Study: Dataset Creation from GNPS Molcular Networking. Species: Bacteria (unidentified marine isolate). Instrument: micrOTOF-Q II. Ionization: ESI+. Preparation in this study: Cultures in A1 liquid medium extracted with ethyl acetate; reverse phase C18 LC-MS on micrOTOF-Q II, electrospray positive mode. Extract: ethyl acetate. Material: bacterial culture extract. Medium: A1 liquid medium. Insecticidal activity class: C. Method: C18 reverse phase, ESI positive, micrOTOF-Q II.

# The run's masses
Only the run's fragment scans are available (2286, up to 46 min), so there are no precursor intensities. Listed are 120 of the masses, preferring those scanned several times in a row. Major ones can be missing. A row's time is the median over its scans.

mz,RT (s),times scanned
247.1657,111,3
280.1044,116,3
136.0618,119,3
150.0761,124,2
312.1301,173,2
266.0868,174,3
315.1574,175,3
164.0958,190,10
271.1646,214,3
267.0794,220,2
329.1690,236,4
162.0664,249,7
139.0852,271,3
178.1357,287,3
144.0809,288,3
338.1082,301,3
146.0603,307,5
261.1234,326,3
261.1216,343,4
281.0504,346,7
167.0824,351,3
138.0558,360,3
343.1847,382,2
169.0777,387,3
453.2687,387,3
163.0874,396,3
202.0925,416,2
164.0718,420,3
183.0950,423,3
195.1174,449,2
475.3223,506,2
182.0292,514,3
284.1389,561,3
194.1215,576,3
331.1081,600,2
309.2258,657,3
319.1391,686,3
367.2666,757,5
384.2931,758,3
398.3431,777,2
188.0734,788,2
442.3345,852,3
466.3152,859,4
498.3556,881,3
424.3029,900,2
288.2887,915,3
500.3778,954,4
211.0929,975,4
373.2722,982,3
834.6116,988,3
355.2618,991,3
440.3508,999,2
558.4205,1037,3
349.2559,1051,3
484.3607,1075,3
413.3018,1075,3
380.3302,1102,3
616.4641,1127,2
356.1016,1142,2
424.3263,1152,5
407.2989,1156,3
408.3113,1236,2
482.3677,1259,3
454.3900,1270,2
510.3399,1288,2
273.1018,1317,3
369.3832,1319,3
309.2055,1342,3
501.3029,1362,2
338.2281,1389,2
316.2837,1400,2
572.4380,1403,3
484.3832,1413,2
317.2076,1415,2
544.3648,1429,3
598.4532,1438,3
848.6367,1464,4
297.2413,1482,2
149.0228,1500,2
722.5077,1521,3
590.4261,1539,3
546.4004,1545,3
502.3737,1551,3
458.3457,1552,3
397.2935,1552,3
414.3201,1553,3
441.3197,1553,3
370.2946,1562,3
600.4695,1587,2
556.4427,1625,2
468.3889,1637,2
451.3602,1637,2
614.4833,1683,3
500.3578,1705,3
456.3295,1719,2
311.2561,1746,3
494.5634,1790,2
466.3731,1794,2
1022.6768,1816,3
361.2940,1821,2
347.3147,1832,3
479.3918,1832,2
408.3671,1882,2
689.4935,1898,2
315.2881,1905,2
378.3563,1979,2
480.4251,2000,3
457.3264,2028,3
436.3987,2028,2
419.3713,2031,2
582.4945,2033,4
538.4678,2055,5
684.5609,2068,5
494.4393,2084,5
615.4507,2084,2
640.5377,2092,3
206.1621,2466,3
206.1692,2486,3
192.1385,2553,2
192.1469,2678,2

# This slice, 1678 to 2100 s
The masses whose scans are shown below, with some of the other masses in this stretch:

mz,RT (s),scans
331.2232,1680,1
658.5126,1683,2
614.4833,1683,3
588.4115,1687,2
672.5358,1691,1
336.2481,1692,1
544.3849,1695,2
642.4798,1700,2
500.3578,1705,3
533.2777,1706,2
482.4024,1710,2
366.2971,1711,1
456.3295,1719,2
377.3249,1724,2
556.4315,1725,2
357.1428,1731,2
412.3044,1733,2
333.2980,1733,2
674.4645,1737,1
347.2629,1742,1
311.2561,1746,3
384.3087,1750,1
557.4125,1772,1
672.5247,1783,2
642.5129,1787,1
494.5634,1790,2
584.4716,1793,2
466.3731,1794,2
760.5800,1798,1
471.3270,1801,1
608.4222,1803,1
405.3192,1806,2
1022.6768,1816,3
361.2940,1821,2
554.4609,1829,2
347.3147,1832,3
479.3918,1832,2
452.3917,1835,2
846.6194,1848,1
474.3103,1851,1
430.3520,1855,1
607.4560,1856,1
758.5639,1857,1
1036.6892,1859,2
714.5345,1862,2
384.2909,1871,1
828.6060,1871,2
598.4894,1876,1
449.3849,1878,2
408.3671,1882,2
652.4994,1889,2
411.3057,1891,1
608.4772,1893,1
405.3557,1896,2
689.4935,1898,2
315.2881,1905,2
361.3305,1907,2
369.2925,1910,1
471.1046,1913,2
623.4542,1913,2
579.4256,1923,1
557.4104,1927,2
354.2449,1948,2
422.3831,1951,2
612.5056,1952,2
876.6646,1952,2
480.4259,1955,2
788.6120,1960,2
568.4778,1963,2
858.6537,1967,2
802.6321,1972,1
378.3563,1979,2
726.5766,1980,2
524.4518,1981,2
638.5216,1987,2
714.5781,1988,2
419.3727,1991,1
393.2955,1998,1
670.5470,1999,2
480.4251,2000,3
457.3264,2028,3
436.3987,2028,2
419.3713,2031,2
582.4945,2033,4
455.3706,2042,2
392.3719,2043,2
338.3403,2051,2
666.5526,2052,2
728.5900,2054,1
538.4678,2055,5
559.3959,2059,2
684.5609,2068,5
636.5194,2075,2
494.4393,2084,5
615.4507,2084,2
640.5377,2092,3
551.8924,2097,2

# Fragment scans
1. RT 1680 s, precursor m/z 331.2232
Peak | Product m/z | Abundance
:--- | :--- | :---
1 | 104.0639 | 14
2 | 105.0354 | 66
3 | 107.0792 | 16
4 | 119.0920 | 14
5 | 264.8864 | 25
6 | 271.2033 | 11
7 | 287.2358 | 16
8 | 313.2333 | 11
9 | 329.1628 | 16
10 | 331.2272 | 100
Precursor loses C2H4O2 to 271.2033. Low-mass fragments fit 107.0792 C3H11N2O2+. No formula scored well. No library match.

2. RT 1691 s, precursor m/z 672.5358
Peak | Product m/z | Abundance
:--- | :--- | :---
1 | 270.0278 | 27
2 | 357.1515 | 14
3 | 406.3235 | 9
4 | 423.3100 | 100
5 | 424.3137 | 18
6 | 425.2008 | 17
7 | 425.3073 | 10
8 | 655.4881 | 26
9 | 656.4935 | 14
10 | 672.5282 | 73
Candidate ion formulas, none certain: C38H75NO6P+, score 0.26. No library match.

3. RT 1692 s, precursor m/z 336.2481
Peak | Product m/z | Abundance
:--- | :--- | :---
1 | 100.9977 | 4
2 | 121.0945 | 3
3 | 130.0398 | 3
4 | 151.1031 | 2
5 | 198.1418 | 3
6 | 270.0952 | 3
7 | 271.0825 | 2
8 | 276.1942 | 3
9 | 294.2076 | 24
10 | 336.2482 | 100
Best ion formula, uncertain: C18H35NNaO3+. This ion alone may not settle the call.

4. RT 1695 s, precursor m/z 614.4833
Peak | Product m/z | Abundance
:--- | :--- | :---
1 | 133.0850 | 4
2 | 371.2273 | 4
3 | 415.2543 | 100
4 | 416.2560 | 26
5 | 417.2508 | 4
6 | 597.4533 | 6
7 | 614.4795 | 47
Likely formula C31H64O10 ([M+NH4]+, ion C31H68NO10+). A better scan would help confirm this.
Chance of each structure for C31H64O10 [M+NH4]+:
  CCCCCCCCCCCCCOCCOCCOCCOCCOCCOCCOCCOCCOCCO (0.26)
  CC(C)CCCCCCCCCCOCCOCCOCCOCCOCCOCCOCCOCCOCCO (0.05)
  CCCCCCCCCCC(C)COCCOCCOCCOCCOCCOCCOCCOCCOCCO (0.04)
  something else (0.65)
Assigned peaks:
  415.2543: C18H39O10+
  597.4533: C31H65O10+
  614.4795: precursor

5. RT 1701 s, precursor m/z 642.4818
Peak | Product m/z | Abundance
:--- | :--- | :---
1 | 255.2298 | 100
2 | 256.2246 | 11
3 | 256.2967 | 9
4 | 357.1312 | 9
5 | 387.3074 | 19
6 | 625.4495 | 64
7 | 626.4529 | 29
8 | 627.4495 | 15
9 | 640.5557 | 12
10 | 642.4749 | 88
[M+NH4]+ of C32H64O11; a weak lead is CCCCCCCCCCCCCC(=O)OCCOCCOCCOCCOCCOCCOCCOCCOCCO or something close to it. A better scan would help confirm this.
Assigned peaks:
  255.2298: C16H31O2+
  256.2246: C15H30NO2+
  256.2967: C17H38N+
  625.4495: C32H65O11+
  642.4749: precursor

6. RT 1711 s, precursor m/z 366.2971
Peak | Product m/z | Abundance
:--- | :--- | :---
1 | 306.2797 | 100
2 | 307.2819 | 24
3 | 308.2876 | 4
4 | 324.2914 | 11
Likely formula C22H39NO3 ([M+H]+, ion C22H40NO3+). Likely class: Fatty Acyls.
Chance of each structure for C22H39NO3 [M+H]+:
  CCCCCC=CCC=CCCCCCCCC(=O)NCCOC(C)=O (in silico) (0.16)
  something else (0.84)
Assigned peaks:
  306.2797: C20H36NO+
  324.2914: C20H38NO2+

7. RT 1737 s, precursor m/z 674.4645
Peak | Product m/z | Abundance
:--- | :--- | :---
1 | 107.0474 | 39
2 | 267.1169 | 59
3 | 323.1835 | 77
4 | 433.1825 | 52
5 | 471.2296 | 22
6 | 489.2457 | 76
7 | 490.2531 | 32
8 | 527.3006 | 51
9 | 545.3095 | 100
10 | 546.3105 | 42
Tentatively CC(C)(C)c1cc(CCC(=O)OCC(CO)(CO)COC(=O)CCc2cc(C(C)(C)C)c(O)c(C(C)(C)C)c2)cc(C(C)(C)C)c1O (C39H60O8, [M+NH4]+). Likely class: Benzene and substituted derivatives.
Chance of each structure for C39H60O8 [M+NH4]+:
  CC(C)(C)c1cc(CCC(=O)OCC(CO)(CO)COC(=O)CCc2cc(C(C)(C)C)c(O)c(C(C)(C)C)c2)cc(C(C)(C)C)c1O (0.70)
  something else (0.30)
Assigned peaks:
  107.0474: C7H7O+
  267.1169: C21H15+
  323.1835: C18H27O5+
  433.1825: C23H29O8+
  489.2457: C27H37O8+
  545.3095: C31H45O8+

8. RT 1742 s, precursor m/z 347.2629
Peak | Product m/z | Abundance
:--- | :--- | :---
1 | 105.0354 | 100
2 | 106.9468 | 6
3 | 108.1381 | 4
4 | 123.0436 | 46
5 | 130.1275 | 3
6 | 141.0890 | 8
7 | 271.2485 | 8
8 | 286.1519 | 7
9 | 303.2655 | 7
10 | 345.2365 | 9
Candidate ion formulas, none certain: C19H39O3S+, score 0.13. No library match.

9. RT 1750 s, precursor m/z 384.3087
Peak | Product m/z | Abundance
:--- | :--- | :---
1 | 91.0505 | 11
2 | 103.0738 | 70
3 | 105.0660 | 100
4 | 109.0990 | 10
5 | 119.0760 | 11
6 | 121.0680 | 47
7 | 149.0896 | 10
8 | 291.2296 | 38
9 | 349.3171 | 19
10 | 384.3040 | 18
Low-mass fragments fit 149.0896 C5H13N2O3+. No formula scored well. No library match.

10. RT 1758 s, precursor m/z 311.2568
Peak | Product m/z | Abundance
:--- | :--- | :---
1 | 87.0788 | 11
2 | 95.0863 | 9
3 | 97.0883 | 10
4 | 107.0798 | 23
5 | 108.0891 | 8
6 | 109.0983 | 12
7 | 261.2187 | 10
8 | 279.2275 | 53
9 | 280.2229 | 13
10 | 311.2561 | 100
Precursor loses CH4O to 279.2275. Low-mass fragments fit 95.0863 C7H11+. No formula scored well. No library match.

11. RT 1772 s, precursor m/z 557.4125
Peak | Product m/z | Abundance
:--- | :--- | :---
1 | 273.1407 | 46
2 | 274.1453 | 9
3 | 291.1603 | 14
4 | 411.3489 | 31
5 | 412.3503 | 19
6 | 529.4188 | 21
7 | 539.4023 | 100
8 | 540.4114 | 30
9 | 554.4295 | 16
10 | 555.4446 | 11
Precursor loses H2O to 539.4023, CO to 529.4188, C6H10O4 to 411.3489. Candidate ion formulas, none certain: C30H57N2O7+, score 0.18. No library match.

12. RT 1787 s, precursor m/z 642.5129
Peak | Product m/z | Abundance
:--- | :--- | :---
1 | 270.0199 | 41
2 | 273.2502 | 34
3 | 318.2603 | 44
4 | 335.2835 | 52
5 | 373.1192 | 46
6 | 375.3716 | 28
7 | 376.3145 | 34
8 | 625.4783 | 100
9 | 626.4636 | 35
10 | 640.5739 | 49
Precursor loses NH3 to 625.4783. No formula scored well. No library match.

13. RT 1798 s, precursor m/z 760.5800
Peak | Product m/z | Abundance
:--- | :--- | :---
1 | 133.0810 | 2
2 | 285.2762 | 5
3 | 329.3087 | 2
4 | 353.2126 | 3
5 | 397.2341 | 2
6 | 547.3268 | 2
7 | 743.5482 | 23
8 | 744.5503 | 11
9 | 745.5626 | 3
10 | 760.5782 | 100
Composition C38H82NO13+; not identified further. Likely class: Organooxygen compounds.
Assigned peaks:
  285.2762: C18H37O2+
  397.2341: C25H33O4+
  547.3268: C24H51O13+
  743.5482: C38H79O13+
  760.5782: precursor

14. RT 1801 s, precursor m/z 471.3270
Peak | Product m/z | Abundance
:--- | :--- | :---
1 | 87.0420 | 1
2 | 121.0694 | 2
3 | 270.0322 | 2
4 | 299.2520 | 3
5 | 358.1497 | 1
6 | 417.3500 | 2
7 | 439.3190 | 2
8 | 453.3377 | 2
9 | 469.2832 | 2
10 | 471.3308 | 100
Low-mass fragments fit 87.0420 C4H7O2+. No formula scored well. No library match.

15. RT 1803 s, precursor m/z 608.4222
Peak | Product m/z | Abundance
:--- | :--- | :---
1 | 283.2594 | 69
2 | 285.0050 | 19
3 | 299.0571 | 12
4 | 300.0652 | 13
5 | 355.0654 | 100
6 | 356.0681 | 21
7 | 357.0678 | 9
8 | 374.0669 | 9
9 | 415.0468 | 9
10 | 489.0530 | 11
Likely siloxane background ion.

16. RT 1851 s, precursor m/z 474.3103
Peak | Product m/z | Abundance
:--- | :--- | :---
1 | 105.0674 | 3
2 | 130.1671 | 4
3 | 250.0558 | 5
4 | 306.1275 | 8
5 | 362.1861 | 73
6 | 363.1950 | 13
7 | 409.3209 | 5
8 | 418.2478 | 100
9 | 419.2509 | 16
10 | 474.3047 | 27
Best ion formula, uncertain: C28H45NO3P+.
Chance of each structure for C28H44NO3P [M+H]+:
  CC(C)(C)c1ccc(OP(N)(=O)Oc2ccc(C(C)(C)C)cc2C(C)(C)C)c(C(C)(C)C)c1 (in silico) (0.13)
  something else (0.87)
Assigned peaks:
  306.1275: C16H21NO3P+
  362.1861: C20H29NO3P+
  418.2478: C24H37NO3P+

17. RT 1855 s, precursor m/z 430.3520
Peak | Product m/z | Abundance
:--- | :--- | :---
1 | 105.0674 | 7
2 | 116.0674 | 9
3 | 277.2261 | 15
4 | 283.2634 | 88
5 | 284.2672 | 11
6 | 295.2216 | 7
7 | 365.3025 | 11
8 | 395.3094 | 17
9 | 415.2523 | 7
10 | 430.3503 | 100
Precursor loses H2O + NH3 to 395.3094. Candidate ion formulas, none certain: C24H48NO5+, score 0.58. Assuming C24H48NO5+: assigned product ions: 395.3094 C24H43O4+, 365.3025 C23H41O3+, 283.2634 C18H35O2+. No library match.

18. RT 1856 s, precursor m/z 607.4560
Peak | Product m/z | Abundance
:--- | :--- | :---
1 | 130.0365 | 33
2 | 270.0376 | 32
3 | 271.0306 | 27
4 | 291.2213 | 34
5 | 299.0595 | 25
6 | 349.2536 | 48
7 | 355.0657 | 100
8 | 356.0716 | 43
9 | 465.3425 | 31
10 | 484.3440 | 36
Likely siloxane background ion. A better scan would help confirm this.

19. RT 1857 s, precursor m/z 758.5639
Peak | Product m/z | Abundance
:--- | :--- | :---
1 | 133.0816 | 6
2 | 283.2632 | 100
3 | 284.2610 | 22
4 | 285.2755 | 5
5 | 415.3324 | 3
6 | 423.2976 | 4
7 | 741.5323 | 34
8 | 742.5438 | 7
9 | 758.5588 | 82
[M+NH4]+ of C38H76O13; a weak lead is CCCCCCCCCCCCCCCC(=O)OCCOCCOCCOCCOCCOCCOCCOCCOCCOCCOCCO or something close to it. A better scan would help confirm this.
Assigned peaks:
  283.2632: C18H35O2+
  285.2755: C18H37O2+
  423.2976: C21H43O8+
  741.5323: C38H77O13+
  758.5588: precursor

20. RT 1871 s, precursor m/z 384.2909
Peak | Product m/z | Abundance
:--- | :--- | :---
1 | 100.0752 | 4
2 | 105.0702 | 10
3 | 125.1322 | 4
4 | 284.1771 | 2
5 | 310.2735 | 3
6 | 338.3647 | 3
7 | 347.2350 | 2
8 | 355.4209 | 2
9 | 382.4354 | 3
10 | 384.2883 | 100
Best ion formula, uncertain: C25H38NO2+.

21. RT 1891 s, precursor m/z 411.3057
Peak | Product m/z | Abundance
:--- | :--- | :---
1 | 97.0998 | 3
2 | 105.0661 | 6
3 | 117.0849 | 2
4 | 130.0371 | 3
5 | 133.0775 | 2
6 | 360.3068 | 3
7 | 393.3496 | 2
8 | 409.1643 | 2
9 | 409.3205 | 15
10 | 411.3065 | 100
Low-mass fragments fit 97.0998 C7H13+. No formula scored well. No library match.

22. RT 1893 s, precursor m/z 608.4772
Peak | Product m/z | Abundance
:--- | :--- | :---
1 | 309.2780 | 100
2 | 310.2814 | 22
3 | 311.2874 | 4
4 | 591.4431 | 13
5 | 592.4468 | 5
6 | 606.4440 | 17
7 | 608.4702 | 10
Likely formula C32H62O9 ([M+NH4]+, ion C32H66NO9+). Likely class: Fatty Acyls. A better scan would help confirm this.
Chance of each structure for C32H62O9 [M+NH4]+:
  CCCCCCCCC=CCCCCCCCC(=O)OCCOCCOCCOCCOCCOCCOCCO (in silico) (0.14)
  something else (0.86)
Assigned peaks:
  309.2780: C20H37O2+
  591.4431: C32H63O9+
  608.4702: precursor

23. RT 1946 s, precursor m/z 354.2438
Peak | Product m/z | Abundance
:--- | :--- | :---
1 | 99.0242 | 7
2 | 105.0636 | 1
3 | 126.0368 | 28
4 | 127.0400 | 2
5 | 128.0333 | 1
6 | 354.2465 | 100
Likely formula C20H35NO2S ([M+H]+, ion C20H36NO2S+).
Chance of each structure for C20H35NO2S [M+H]+:
  CCCCCCCCCCCCCC(=O)OCCc1scnc1C (in silico) (0.21)
  something else (0.79)
Assigned peaks:
  126.0368: C6H8NS+
  354.2465: precursor

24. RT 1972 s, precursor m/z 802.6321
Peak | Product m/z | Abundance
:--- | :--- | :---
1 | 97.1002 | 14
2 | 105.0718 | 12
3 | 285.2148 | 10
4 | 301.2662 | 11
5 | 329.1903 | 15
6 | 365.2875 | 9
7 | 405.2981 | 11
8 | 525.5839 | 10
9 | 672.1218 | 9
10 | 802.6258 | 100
Low-mass fragments fit 97.1002 C7H13+. No formula scored well. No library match.

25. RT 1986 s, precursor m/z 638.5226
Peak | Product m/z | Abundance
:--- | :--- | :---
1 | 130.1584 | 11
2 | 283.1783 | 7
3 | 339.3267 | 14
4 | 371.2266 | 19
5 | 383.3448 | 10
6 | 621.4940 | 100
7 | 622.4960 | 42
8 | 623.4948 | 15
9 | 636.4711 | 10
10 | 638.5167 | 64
Likely formula C34H68O9 ([M+NH4]+, ion C34H72NO9+).
Chance of each structure for C34H68O9 [M+NH4]+:
  CCCCCCCCC=CCCCCCCCCOCCOCCOCCOCCOCCOCCOCCOCCO (0.40)
  something else (0.60)
Assigned peaks:
  339.3267: C22H43O2+
  371.2266: C16H35O9+
  621.4940: C34H69O9+
  638.5167: precursor

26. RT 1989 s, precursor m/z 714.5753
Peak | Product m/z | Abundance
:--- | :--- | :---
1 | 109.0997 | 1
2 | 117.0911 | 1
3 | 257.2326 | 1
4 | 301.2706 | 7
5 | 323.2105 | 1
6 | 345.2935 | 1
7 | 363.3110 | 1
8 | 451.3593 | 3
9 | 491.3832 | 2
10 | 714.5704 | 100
Candidate ion formulas, none certain: C41H81NO6P+, score 0.13. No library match.

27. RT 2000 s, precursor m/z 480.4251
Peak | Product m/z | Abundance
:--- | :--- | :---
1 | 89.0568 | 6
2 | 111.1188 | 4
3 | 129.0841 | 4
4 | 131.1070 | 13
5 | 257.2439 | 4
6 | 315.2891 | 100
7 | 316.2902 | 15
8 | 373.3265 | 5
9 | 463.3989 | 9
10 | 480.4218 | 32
Best ion formula, uncertain: C26H58NO6+. Some main peaks are unassigned, so the spectrum may be mixed.

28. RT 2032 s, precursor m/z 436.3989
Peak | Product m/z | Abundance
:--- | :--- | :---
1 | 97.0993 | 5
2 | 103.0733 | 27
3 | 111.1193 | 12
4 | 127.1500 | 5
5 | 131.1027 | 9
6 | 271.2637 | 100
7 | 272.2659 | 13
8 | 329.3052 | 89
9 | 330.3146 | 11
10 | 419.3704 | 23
Best ion formula, uncertain: C24H54NO5+. Some main peaks are unassigned, so the spectrum may be mixed.

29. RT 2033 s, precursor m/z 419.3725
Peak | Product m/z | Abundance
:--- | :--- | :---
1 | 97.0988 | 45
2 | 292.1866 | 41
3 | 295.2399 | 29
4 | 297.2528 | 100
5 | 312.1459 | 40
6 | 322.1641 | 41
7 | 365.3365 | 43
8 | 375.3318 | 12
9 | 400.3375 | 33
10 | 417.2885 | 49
Precursor loses 3 H2O to 365.3365. Low-mass fragments fit 97.0988 C7H13+. No formula scored well. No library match.

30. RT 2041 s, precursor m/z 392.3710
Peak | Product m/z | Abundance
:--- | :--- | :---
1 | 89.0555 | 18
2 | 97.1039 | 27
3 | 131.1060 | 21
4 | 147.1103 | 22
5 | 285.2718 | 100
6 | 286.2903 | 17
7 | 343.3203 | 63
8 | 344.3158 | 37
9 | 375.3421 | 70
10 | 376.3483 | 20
Precursor loses NH3 to 375.3421. Low-mass fragments fit 147.1103 C6H15N2O2+. No formula scored well. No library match.

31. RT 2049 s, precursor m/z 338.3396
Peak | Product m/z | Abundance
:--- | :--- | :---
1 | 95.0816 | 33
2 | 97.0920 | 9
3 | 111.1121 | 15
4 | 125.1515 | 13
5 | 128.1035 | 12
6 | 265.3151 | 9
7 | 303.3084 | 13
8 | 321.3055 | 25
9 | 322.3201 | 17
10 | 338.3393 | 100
Best ion formula, uncertain: C22H44NO+. A better scan would help confirm this.

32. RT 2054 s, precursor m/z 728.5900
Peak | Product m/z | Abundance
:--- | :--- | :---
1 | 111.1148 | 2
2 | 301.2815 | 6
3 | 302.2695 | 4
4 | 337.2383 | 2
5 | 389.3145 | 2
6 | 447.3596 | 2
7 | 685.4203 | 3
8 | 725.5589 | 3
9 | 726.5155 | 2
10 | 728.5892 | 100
Low-mass fragments fit 111.1148 C8H15+. No formula scored well. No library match.

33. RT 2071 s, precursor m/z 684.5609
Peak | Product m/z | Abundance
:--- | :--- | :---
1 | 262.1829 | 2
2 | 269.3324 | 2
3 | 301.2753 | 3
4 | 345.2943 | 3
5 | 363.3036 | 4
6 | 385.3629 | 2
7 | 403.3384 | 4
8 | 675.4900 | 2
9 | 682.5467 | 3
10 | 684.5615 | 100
No formula scored well. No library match.

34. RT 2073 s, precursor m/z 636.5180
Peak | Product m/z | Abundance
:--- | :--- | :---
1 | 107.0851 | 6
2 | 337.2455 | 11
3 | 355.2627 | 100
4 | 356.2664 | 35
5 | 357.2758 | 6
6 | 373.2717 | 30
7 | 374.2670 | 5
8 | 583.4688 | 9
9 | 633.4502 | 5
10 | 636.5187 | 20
Likely formula C38H66O6 ([M+NH4]+, ion C38H70NO6+). Some main peaks are unassigned, so the spectrum may be mixed.

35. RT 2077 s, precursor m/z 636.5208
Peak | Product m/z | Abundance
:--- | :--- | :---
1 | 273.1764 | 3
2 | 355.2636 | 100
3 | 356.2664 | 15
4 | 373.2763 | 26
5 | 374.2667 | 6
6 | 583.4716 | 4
Composition C38H70NO6+; not identified further. Some main peaks are unassigned, so the spectrum may be mixed.

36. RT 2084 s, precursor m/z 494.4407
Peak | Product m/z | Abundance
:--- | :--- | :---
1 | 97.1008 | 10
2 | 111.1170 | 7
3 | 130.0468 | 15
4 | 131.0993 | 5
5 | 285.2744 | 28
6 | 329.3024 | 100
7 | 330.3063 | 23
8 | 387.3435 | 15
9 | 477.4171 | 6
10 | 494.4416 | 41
Low-mass fragments fit 111.1170 C8H15+, 97.1008 C7H13+. No formula scored well. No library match.

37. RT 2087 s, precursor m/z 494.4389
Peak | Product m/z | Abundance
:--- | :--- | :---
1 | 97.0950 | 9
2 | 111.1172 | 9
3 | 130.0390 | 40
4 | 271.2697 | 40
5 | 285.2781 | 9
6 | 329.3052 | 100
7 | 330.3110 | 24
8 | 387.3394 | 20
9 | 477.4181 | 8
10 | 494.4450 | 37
Low-mass fragments fit 111.1172 C8H15+. No formula scored well. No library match.

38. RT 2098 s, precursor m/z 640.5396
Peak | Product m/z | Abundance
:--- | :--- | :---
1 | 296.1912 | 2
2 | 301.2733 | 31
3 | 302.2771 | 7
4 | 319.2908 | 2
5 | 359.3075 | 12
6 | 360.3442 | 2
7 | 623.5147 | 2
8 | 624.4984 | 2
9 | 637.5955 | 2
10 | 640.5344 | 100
Best ion formula, uncertain: C34H74NO9+.
Assigned peaks:
  301.2733: C18H37O3+
  360.3442: C21H46NO3+
  624.4984: C33H70NO9+
  640.5344: precursor

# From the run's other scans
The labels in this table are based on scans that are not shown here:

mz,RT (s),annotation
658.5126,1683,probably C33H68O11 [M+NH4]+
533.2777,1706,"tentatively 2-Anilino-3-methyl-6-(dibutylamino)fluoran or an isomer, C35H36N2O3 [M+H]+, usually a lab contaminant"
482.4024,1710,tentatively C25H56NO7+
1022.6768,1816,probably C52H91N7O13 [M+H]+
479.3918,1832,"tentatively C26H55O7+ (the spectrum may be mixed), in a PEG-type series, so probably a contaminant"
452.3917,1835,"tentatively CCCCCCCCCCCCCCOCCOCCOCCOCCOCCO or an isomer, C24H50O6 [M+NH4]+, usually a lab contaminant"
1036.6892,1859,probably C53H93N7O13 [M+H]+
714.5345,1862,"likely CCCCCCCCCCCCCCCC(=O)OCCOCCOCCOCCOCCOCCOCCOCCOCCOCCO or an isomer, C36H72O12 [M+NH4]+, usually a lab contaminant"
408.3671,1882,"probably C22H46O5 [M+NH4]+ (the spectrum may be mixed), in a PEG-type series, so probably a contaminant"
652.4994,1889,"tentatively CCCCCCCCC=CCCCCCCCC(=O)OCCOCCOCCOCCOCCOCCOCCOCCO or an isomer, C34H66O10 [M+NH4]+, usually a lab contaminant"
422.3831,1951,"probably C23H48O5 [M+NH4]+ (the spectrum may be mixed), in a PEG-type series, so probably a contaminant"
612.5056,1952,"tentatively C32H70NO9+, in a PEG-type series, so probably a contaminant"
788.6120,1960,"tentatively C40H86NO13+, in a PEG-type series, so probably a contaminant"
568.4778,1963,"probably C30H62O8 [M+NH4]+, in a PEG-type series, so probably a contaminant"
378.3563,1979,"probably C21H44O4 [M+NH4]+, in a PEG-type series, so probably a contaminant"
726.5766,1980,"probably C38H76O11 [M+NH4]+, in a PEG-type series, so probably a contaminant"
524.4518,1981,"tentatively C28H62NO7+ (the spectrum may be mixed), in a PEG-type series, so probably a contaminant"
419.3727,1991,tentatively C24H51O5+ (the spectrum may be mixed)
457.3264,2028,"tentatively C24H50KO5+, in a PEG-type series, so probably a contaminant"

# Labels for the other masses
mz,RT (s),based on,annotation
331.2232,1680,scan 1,unknown
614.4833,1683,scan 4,probably C31H64O10 [M+NH4]+
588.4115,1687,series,"probably an ethoxylated polymer, in a series 44.026 Da apart in neutral mass"
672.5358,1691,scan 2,unknown
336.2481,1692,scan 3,tentatively C18H35NNaO3+
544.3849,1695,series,"probably an ethoxylated polymer, in a series 44.026 Da apart in neutral mass"
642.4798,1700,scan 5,"tentatively CCCCCCCCCCCCCC(=O)OCCOCCOCCOCCOCCOCCOCCOCCOCCO or an isomer, C32H64O11 [M+NH4]+, usually a lab contaminant"
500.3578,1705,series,"probably an ethoxylated polymer, in a series 44.026 Da apart in neutral mass"
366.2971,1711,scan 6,probably C22H39NO3 [M+H]+
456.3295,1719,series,"probably an ethoxylated polymer, in a series 44.026 Da apart in neutral mass"
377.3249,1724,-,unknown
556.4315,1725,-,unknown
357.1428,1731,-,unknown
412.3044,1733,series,"probably an ethoxylated polymer, in a series 44.026 Da apart in neutral mass"
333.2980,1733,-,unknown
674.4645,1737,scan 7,"tentatively CC(C)(C)c1cc(CCC(=O)OCC(CO)(CO)COC(=O)CCc2cc(C(C)(C)C)c(O)c(C(C)(C)C)c2)cc(C(C)(C)C)c1O, C39H60O8 [M+NH4]+, usually a lab contaminant"
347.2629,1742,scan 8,unknown
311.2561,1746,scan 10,unknown
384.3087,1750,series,"probably an ethoxylated polymer, in a series 44.026 Da apart in neutral mass"
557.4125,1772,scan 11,unknown
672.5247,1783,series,"probably an ethoxylated polymer, in a series 44.026 Da apart in neutral mass"
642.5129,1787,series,"probably an ethoxylated polymer, in a series 44.026 Da apart in neutral mass"
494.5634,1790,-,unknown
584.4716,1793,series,"probably an ethoxylated polymer, in a series 44.026 Da apart in neutral mass"
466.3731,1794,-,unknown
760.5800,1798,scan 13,"C38H82NO13+, in a PEG-type series, so probably a contaminant"
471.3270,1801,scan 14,unknown
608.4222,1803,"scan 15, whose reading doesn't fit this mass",unknown
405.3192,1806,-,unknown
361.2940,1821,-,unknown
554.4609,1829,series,"probably an ethoxylated polymer, in a series 44.026 Da apart in neutral mass"
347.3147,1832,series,"probably an ethoxylated polymer, in a series 44.026 Da apart in neutral mass"
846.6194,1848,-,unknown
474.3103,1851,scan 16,tentatively C28H45NO3P+
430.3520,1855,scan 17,unknown
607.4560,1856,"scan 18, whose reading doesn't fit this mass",unknown
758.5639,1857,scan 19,"tentatively CCCCCCCCCCCCCCCC(=O)OCCOCCOCCOCCOCCOCCOCCOCCOCCOCCOCCO or an isomer, C38H76O13 [M+NH4]+, usually a lab contaminant"
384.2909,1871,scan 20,tentatively C25H38NO2+
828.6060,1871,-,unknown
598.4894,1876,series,"probably an ethoxylated polymer, in a series 44.026 Da apart in neutral mass"
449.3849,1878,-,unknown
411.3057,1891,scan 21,unknown
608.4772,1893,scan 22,probably C32H62O9 [M+NH4]+
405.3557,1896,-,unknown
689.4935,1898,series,"probably an ethoxylated polymer, in a series 44.026 Da apart in neutral mass"
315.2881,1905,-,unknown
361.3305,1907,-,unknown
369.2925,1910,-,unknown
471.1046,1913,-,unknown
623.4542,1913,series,"probably an ethoxylated polymer, in a series 44.026 Da apart in neutral mass"
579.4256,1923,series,"probably an ethoxylated polymer, in a series 44.026 Da apart in neutral mass"
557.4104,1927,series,"probably an ethoxylated polymer, in a series 44.026 Da apart in neutral mass"
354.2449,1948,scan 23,probably C20H35NO2S [M+H]+
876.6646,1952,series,"probably an ethoxylated polymer, in a series 44.026 Da apart in neutral mass"
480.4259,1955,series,"probably an ethoxylated polymer, in a series 44.026 Da apart in neutral mass"
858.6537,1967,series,"probably an ethoxylated polymer, in a series 44.026 Da apart in neutral mass"
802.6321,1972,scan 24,unknown
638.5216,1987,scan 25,"probably C34H68O9 [M+NH4]+, in a PEG-type series, so probably a contaminant"
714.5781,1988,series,"probably an ethoxylated polymer, in a series 44.026 Da apart in neutral mass"
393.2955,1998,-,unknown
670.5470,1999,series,"probably an ethoxylated polymer, in a series 44.026 Da apart in neutral mass"
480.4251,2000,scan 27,"tentatively C26H58NO6+ (the spectrum may be mixed), in a PEG-type series, so probably a contaminant"
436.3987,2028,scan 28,"tentatively C24H54NO5+ (the spectrum may be mixed), in a PEG-type series, so probably a contaminant"
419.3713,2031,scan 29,unknown
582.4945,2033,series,"probably an ethoxylated polymer, in a series 44.026 Da apart in neutral mass"
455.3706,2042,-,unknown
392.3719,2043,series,"probably an ethoxylated polymer, in a series 44.026 Da apart in neutral mass"
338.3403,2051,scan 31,tentatively C22H44NO+
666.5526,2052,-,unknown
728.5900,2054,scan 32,unknown
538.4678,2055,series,"probably an ethoxylated polymer, in a series 44.026 Da apart in neutral mass"
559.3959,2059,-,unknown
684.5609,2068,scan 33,unknown
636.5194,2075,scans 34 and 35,probably C38H66O6 [M+NH4]+ (the spectrum may be mixed)
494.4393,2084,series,"probably an ethoxylated polymer, in a series 44.026 Da apart in neutral mass"
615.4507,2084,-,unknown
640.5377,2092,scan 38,tentatively C34H74NO9+
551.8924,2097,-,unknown